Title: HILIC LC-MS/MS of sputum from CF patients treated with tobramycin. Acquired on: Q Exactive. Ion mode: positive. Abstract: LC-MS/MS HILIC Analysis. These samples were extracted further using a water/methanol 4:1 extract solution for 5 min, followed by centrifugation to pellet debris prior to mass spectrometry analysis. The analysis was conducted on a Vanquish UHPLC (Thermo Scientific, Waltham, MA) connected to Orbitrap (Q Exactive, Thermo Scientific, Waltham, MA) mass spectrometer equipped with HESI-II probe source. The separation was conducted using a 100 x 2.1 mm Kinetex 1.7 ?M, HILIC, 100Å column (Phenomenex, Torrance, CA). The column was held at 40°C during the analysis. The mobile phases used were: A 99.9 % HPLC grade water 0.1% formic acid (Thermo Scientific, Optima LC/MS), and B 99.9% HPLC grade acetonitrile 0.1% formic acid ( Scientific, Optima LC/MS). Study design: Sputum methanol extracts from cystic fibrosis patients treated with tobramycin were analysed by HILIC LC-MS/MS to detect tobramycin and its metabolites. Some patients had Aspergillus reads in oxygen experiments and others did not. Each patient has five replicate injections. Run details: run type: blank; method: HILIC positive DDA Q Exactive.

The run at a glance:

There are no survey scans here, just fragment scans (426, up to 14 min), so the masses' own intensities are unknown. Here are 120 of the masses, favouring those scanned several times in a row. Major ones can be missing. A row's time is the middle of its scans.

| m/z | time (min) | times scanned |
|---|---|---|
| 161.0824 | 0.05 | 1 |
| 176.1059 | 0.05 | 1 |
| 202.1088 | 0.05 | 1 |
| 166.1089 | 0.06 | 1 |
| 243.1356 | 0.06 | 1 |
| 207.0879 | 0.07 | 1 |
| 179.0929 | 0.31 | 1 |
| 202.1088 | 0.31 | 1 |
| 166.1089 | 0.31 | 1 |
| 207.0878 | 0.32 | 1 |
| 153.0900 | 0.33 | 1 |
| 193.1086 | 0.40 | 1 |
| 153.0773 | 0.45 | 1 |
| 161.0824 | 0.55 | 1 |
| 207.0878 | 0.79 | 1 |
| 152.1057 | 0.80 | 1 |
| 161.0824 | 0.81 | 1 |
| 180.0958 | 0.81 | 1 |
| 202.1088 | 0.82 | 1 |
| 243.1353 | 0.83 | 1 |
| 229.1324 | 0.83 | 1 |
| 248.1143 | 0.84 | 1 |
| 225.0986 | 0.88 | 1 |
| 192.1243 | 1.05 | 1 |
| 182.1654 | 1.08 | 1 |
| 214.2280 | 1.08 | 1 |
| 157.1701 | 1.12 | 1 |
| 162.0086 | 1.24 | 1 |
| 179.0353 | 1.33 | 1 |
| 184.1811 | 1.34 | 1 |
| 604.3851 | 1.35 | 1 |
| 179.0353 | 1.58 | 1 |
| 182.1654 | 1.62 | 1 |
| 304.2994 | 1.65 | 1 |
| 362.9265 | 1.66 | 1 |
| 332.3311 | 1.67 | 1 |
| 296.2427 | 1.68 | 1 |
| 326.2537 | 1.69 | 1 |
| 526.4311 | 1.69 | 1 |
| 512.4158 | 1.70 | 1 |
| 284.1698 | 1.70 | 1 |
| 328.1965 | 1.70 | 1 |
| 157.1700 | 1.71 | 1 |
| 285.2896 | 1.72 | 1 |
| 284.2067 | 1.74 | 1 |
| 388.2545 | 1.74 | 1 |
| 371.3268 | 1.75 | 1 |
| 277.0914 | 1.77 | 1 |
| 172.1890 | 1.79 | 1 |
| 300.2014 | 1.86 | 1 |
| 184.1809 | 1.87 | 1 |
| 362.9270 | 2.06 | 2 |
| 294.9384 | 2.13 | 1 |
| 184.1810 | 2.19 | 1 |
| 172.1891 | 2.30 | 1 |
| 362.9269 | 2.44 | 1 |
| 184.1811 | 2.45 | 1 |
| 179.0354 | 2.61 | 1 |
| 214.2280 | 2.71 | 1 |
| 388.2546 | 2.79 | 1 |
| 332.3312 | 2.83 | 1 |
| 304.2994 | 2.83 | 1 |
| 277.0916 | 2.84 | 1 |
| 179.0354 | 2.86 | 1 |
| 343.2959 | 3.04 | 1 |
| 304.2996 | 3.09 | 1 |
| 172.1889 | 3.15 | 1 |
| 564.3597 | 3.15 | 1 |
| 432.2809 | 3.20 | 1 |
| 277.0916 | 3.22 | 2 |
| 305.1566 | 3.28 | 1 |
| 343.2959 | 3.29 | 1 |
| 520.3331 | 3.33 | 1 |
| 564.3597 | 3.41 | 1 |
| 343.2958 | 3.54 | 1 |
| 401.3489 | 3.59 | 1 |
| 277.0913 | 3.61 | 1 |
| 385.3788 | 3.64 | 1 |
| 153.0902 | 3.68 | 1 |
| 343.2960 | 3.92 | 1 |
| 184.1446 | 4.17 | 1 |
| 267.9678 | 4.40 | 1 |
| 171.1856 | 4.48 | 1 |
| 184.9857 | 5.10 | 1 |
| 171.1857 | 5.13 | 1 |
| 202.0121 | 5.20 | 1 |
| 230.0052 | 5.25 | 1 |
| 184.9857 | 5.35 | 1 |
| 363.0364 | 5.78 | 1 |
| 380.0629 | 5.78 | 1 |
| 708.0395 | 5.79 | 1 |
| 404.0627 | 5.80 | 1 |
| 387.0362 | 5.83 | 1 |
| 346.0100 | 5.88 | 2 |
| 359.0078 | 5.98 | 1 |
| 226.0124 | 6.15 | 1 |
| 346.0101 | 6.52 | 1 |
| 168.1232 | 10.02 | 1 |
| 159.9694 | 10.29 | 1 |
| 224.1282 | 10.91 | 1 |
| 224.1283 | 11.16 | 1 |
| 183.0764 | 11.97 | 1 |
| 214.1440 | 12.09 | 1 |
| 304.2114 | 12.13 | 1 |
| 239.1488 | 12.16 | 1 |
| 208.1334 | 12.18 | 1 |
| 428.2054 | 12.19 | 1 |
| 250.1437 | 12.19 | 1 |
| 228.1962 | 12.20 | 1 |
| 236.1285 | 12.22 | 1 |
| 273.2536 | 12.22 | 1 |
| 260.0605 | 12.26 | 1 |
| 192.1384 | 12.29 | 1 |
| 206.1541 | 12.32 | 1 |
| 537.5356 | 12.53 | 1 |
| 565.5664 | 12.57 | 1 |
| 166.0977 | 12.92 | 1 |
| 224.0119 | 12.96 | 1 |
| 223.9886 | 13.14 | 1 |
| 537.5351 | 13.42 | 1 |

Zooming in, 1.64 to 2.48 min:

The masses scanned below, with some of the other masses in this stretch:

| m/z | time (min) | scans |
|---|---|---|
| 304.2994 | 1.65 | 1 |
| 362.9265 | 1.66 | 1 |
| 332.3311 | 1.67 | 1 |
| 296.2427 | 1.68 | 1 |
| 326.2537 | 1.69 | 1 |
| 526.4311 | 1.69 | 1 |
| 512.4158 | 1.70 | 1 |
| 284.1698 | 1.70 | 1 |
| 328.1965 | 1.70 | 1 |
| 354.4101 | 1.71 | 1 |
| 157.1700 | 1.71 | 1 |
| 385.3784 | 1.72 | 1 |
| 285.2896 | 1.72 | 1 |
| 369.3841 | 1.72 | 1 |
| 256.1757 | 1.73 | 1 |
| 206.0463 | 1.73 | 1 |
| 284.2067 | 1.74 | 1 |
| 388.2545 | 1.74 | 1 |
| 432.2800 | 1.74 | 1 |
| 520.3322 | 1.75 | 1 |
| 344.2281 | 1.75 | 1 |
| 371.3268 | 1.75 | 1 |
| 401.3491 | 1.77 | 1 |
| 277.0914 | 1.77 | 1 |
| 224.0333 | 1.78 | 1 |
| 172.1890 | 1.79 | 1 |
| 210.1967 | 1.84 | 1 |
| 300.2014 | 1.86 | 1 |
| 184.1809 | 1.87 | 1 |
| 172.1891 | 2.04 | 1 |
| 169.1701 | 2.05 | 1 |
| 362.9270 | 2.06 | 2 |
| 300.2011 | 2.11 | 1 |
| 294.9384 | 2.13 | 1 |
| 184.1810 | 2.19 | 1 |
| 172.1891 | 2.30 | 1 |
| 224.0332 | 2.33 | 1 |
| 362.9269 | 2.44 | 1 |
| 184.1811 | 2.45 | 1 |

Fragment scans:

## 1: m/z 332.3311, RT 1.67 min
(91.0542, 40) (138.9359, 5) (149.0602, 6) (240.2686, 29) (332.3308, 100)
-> Tentatively Benzyl-dimethyl-tetradecylammonium, CCCCCCCCCCCCCC[N+](C)(C)Cc1ccccc1 or a related isomer (C23H42N, [M]+). Confidence 0.60. Likely class: Benzene and substituted derivatives.
Peak formulas, by exact mass:
91.0542 C7H7+
240.2686 C16H34N+ (loss of C7H8)
332.3308 precursor

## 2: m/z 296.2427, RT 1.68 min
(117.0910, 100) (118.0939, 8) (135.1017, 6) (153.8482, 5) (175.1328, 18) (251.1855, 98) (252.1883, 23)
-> [M+NH4]+ of C14H30O5; best candidate, uncertain: CCOCC(C)OCC(C)OCC(C)OCC(C)O. Confidence 0.61. Likely class: Organooxygen compounds.
Peak formulas, by exact mass:
117.0910 C6H13O2+
135.1017 C6H15O3+
251.1855 C12H27O5+ (loss of C2H7N)
Possible structures for C14H30O5 [M+NH4]+ (probability):
CCOCC(C)OCC(C)OCC(C)OCC(C)O, p=0.61
2-[2-[2-(2-ethoxypropoxy)propoxy]propoxy]propan-1-ol, CCOC(C)COC(C)COC(C)COC(C)CO, p=0.06
not listed, p=0.33

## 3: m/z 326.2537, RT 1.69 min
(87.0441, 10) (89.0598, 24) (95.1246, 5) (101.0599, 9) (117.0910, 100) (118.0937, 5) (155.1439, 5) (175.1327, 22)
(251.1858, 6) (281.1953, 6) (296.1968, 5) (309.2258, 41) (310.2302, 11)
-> Ion C15H36NO6+, likely [M+NH4]+ of C15H32O6; structure open. Confidence 0.96. Likely class: Organooxygen compounds.
Peak formulas, by exact mass:
87.0441 C4H7O2+
89.0598 C4H9O2+
101.0599 C5H9O2+
117.0910 C6H13O2+
155.1439 C10H19O+
175.1327 C9H19O3+
251.1858 C12H27O5+ (loss of C3H9NO)
281.1953 C13H29O6+ (loss of C2H7N)
Possible structures for C15H32O6 [M+NH4]+ (probability):
OCCCOCCCOCCCOCCCOCCCO, p=0.41
PPG (5), CC(O)COC(C)COC(C)COC(C)COC(C)CO, p=0.15
not listed, p=0.44

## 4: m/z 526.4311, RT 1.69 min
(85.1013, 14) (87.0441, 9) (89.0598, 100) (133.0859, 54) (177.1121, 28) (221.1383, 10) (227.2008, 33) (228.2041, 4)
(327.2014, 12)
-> Ion C27H60NO8+, likely [M+NH4]+ of C27H56O8; structure open. Confidence 0.93. Likely class: Organooxygen compounds.
Peak formulas, by exact mass:
85.1013 C6H13+
87.0441 C4H7O2+
227.2008 C14H27O2+
327.2014 C14H31O8+

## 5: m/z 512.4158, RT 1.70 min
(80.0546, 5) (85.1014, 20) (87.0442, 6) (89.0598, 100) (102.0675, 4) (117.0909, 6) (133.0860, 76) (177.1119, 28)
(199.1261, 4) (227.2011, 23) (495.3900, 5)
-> Tentatively Dodecylheptaglycol, CCCCCCCCCCCCOCCOCCOCCOCCOCCOCCOCCO or a related isomer (C26H54O8, [M+NH4]+). Confidence 0.68. Likely class: Organooxygen compounds.
Peak formulas, by exact mass:
85.1014 C6H13+
87.0442 C4H7O2+
89.0598 C4H9O2+
117.0909 C6H13O2+
133.0860 C6H13O3+
177.1119 C8H17O4+
227.2011 C14H27O2+
495.3900 C26H55O8+ (loss of NH3)

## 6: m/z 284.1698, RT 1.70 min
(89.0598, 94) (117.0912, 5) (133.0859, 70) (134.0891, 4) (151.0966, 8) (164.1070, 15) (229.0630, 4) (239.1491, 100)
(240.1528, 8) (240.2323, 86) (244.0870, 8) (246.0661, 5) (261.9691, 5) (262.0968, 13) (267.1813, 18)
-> Ion C11H26NO7+, likely [M+NH4]+ of C11H22O7; structure open. Confidence 0.92.
Peak formulas, by exact mass:
89.0598 C4H9O2+
117.0912 C6H13O2+
133.0859 C6H13O3+
151.0966 C6H15O4+
164.1070 C10H14NO+
239.1491 C10H23O6+ (loss of CH3NO)
Possible structures for C11H22O7 [M+NH4]+ (probability):
O=COCCOCCOCCOCCOCCO (in silico), p=0.21
not listed, p=0.79

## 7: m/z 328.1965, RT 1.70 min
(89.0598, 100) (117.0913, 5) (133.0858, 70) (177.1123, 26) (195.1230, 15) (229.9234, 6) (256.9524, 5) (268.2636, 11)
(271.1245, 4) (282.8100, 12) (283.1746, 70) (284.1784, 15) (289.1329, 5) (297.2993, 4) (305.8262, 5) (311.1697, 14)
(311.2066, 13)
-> [M+NH4]+ of C13H26O8; best candidate, uncertain: O=COCCOCCOCCOCCOCCOCCO. Confidence 0.60.
Peak formulas, by exact mass:
89.0598 C4H9O2+
117.0913 C6H13O2+
133.0858 C6H13O3+
177.1123 C8H17O4+
195.1230 C8H19O5+
283.1746 C12H27O7+ (loss of CH3NO)
311.1697 C13H27O8+ (loss of NH3)
Possible structures for C13H26O8 [M+NH4]+ (probability):
O=COCCOCCOCCOCCOCCOCCO, p=0.60
not listed, p=0.40

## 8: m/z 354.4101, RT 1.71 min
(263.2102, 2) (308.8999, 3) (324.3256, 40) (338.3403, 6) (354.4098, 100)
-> Best ion formula, uncertain: C24H52N+.

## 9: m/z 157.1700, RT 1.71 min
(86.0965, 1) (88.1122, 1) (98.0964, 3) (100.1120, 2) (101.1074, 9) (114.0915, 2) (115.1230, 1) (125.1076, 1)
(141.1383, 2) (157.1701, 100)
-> Ion C9H21N2+, likely [M+H]+ of C9H20N2; structure open. Confidence 0.88.
Peak formulas, by exact mass:
86.0965 C5H12N+ (loss of C4H9N)
88.1122 C5H14N+ (loss of C4H7N)
98.0964 C6H12N+ (loss of C3H9N)
100.1120 C6H14N+ (loss of C3H7N)
101.1074 C5H13N2+ (loss of C4H8)
115.1230 C6H15N2+ (loss of C3H6)
141.1383 C8H17N2+ (loss of CH4)
157.1701 precursor
Possible structures for C9H20N2 [M+H]+ (probability):
1-butyl-4-methylpiperazine, CCCCN1CCN(C)CC1, p=0.23
not listed, p=0.77

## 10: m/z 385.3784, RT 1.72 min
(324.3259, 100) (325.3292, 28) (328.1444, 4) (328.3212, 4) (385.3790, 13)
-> Ion C23H49N2O2+, likely [M+H]+ of C23H48N2O2; structure open. Confidence 0.76.
Peak formulas, by exact mass:
324.3259 C21H42NO+ (loss of C2H7NO)
328.3212 C20H42NO2+ (loss of C3H7N)
385.3790 precursor
Possible structures for C23H48N2O2 [M+H]+ (probability):
N,N-dimethyl-3-(octadecanoylamino)propan-1-amine oxide, CCCCCCCCCCCCCCCCCC(=O)NCCC[N+](C)(C)[O-], p=0.28
N-[2-(2-hydroxyethylamino)ethyl]nonadecanamide, CCCCCCCCCCCCCCCCCCC(=O)NCCNCCO, p=0.05
CC(C)CCCCCCCCCCCCCCC(=O)NCCC[N+](C)(C)[O-], p=0.05
N-[3-(2-hydroxyethylamino)propyl]octadecanamide, CCCCCCCCCCCCCCCCCC(=O)NCCCNCCO, p=0.03
not listed, p=0.59

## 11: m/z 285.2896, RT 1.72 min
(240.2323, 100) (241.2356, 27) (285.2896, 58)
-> [M+H]+ of C17H36N2O; probably N-[3-(Dimethylamino)propyl]dodecanamide, CCCCCCCCCCCC(=O)NCCCN(C)C or a near isomer. Confidence 0.90. Likely class: Fatty Acyls.
Peak formulas, by exact mass:
240.2323 C15H30NO+ (loss of C2H7N)
285.2896 precursor

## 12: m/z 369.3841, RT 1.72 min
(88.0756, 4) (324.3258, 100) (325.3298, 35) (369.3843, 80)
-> Tentatively Stearamidopropyl dimethylamine, CCCCCCCCCCCCCCCCCC(=O)NCCCN(C)C or a related isomer (C23H48N2O, [M+H]+). Confidence 0.52. Likely class: Fatty Acyls.
Peak formulas, by exact mass:
88.0756 C4H10NO+
324.3258 C21H42NO+ (loss of C2H7N)
369.3843 precursor
Possible structures for C23H48N2O [M+H]+ (probability):
Stearamidopropyl dimethylamine, CCCCCCCCCCCCCCCCCC(=O)NCCCN(C)C, p=0.46
N-[3-(dimethylamino)propyl]-16-methylheptadecanamide, CC(C)CCCCCCCCCCCCCCC(=O)NCCCN(C)C, p=0.03
not listed, p=0.51

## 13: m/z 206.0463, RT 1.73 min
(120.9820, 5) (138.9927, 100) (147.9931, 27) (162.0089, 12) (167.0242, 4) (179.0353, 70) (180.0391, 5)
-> Likely iron adduct ion: FeC4H14N4O2+. Confidence 0.62.

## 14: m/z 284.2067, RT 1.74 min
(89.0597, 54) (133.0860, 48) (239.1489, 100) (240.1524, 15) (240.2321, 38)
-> Ion C12H30NO6+, likely [M+NH4]+ of C12H26O6; structure open. Confidence 0.91. Likely class: Organooxygen compounds.
Peak formulas, by exact mass:
89.0597 C4H9O2+
133.0860 C6H13O3+
239.1489 C10H23O6+ (loss of C2H7N)
Possible structures for C12H26O6 [M+NH4]+ (probability):
3,6,9,12,15-Pentaoxaheptadecan-1-ol, CCOCCOCCOCCOCCOCCO, p=0.33
not listed, p=0.67

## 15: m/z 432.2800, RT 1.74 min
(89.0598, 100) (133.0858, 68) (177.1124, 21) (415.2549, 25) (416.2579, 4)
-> [M+NH4]+ of C18H38O10, probably Nonaethylene glycol, OCCOCCOCCOCCOCCOCCOCCOCCOCCO. Confidence 0.87. Likely class: Organooxygen compounds.
Peak formulas, by exact mass:
89.0598 C4H9O2+
133.0858 C6H13O3+
177.1124 C8H17O4+
415.2549 C18H39O10+ (loss of NH3)
Possible structures for C18H38O10 [M+NH4]+ (probability):
Nonaethylene glycol, OCCOCCOCCOCCOCCOCCOCCOCCOCCO, p=0.87
not listed, p=0.13

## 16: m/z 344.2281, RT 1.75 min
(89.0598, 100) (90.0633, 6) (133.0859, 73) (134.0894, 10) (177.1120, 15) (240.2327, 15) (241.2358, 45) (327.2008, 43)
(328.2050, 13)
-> [M+NH4]+ of C14H30O8: heptaethylene glycol, OCCOCCOCCOCCOCCOCCOCCO, or an isomer much like it. Confidence 0.96. Likely class: Organooxygen compounds.
Peak formulas, by exact mass:
89.0598 C4H9O2+
133.0859 C6H13O3+
177.1120 C8H17O4+
327.2008 C14H31O8+ (loss of NH3)
Possible structures for C14H30O8 [M+NH4]+ (probability):
heptaethylene glycol, OCCOCCOCCOCCOCCOCCOCCO, p=0.47
not listed, p=0.53

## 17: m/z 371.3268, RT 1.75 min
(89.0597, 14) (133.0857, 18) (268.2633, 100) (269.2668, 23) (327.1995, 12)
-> Ion formula C21H43N2O3+; adduct and structure open. Confidence 0.99.
Peak formulas, by exact mass:
268.2633 C17H34NO+

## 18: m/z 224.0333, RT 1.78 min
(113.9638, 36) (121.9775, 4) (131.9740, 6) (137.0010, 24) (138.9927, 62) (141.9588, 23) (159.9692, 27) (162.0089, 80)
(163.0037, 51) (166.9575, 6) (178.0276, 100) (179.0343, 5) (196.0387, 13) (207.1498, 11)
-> Likely iron adduct ion: FeC4H14N3O4+. Confidence 0.83.

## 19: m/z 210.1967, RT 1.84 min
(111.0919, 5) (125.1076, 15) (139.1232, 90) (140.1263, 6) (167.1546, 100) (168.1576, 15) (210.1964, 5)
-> Ion formula C12H24N3+; adduct and structure open. Confidence 0.93.
Peak formulas, by exact mass:
111.0919 C6H11N2+ (loss of C6H13N)
125.1076 C7H13N2+ (loss of C5H11N)
139.1232 C8H15N2+ (loss of C4H9N)
167.1546 C10H19N2+ (loss of C2H5N)
210.1964 precursor

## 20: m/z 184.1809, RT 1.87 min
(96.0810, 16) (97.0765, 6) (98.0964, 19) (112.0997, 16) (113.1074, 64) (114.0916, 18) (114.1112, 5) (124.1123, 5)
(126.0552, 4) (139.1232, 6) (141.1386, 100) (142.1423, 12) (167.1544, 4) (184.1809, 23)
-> Ion C10H22N3+, likely [M+H]+ of C10H21N3; structure open. Confidence 0.75.
Peak formulas, by exact mass:
96.0810 C6H10N+ (loss of C4H12N2)
97.0765 C5H9N2+ (loss of C5H13N)
98.0964 C6H12N+ (loss of C4H10N2)
113.1074 C6H13N2+ (loss of C4H9N)
124.1123 C8H14N+ (loss of C2H8N2)
139.1232 C8H15N2+ (loss of C2H7N)
141.1386 C8H17N2+ (loss of C2H5N)
167.1544 C10H19N2+ (loss of NH3)
184.1809 precursor

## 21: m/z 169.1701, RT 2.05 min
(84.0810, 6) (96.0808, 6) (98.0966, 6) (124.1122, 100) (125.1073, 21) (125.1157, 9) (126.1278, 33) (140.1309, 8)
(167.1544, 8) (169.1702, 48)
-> Ion C10H21N2+, likely [M+H]+ of C10H20N2; structure open. Confidence 0.91.
Peak formulas, by exact mass:
84.0810 C5H10N+ (loss of C5H11N)
96.0808 C6H10N+ (loss of C4H11N)
98.0966 C6H12N+ (loss of C4H9N)
124.1122 C8H14N+ (loss of C2H7N)
125.1073 C7H13N2+ (loss of C3H8)
126.1278 C8H16N+ (loss of C2H5N)
169.1702 precursor

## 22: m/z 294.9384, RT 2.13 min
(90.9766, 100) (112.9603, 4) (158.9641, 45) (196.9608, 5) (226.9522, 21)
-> Likely salt cluster ion. Confidence 0.80.

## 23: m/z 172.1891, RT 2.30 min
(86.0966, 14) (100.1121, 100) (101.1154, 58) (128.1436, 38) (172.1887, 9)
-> Unassigned.

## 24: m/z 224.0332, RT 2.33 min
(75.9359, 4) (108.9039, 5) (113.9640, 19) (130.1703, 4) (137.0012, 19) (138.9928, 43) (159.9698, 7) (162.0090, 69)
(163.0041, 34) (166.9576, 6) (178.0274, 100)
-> Likely iron adduct ion: FeC4H14N3O4+. Confidence 0.83.

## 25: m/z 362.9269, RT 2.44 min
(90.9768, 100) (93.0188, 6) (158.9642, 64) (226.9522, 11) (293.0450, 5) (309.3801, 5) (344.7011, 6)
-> Likely salt cluster ion. Confidence 0.94.

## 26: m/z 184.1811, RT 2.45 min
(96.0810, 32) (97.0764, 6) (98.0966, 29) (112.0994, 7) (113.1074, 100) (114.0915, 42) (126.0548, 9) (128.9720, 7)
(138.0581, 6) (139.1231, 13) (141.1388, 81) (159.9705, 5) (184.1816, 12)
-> Ion C10H22N3+, likely [M+H]+ of C10H21N3; structure open. Confidence 0.75.
Peak formulas, by exact mass:
96.0810 C6H10N+ (loss of C4H12N2)
97.0764 C5H9N2+ (loss of C5H13N)
98.0966 C6H12N+ (loss of C4H10N2)
113.1074 C6H13N2+ (loss of C4H9N)
139.1231 C8H15N2+ (loss of C2H7N)
141.1388 C8H17N2+ (loss of C2H5N)
184.1816 precursor

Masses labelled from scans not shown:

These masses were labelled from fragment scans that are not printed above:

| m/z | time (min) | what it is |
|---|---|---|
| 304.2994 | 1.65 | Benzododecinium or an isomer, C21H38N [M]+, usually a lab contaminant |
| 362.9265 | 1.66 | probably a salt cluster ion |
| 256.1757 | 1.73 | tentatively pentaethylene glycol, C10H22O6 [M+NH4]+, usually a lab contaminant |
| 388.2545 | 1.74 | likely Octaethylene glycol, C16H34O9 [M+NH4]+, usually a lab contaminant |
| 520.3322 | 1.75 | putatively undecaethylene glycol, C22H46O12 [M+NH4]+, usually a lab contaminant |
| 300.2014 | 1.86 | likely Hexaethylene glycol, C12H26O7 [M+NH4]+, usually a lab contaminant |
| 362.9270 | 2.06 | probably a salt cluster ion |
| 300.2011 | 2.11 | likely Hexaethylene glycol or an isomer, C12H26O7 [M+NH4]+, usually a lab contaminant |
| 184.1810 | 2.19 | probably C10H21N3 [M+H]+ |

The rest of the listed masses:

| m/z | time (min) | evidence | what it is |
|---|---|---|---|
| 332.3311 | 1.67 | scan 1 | tentatively Benzyl-dimethyl-tetradecylammonium or an isomer, C23H42N [M]+, usually a lab contaminant |
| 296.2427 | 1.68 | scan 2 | tentatively CCOCC(C)OCC(C)OCC(C)OCC(C)O, C14H30O5 [M+NH4]+, usually a lab contaminant |
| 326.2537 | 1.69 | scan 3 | probably C15H32O6 [M+NH4]+ |
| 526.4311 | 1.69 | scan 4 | probably C27H56O8 [M+NH4]+ |
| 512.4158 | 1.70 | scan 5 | tentatively Dodecylheptaglycol or an isomer, C26H54O8 [M+NH4]+, usually a lab contaminant |
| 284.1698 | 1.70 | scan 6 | probably C11H22O7 [M+NH4]+ |
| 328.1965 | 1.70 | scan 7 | tentatively O=COCCOCCOCCOCCOCCOCCO, C13H26O8 [M+NH4]+, usually a lab contaminant |
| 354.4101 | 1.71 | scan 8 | tentatively C24H52N+ |
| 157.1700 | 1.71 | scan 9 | probably C9H20N2 [M+H]+ |
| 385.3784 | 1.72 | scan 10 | probably C23H48N2O2 [M+H]+ |
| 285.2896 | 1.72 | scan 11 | likely N-[3-(Dimethylamino)propyl]dodecanamide or an isomer, C17H36N2O [M+H]+, usually a lab contaminant |
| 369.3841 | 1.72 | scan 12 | tentatively Stearamidopropyl dimethylamine or an isomer, C23H48N2O [M+H]+, usually a lab contaminant |
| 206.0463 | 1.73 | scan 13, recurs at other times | probably an iron adduct ion (perhaps background, or a peak's tail) |
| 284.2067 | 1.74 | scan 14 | probably C12H26O6 [M+NH4]+ |
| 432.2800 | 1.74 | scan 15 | likely Nonaethylene glycol, C18H38O10 [M+NH4]+, usually a lab contaminant |
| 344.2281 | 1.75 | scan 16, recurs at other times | heptaethylene glycol or an isomer, C14H30O8 [M+NH4]+, usually a lab contaminant (perhaps background, or a peak's tail) |
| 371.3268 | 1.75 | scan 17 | C21H43N2O3+ |
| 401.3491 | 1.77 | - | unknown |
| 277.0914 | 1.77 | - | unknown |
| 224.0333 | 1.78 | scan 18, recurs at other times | probably an iron adduct ion (perhaps background, or a peak's tail) |
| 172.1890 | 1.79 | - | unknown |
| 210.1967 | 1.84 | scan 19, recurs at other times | C12H24N3+ (perhaps background, or a peak's tail) |
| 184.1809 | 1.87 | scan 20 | probably C10H21N3 [M+H]+ |
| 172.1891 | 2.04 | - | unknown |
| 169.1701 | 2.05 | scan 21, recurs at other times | probably C10H20N2 [M+H]+ (perhaps background, or a peak's tail) |
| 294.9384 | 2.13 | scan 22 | probably a salt cluster ion |
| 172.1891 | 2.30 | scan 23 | unknown |
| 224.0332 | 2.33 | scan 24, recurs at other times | probably an iron adduct ion (perhaps background, or a peak's tail) |
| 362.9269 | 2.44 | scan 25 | probably a salt cluster ion |
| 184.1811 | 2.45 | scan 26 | probably C10H21N3 [M+H]+ |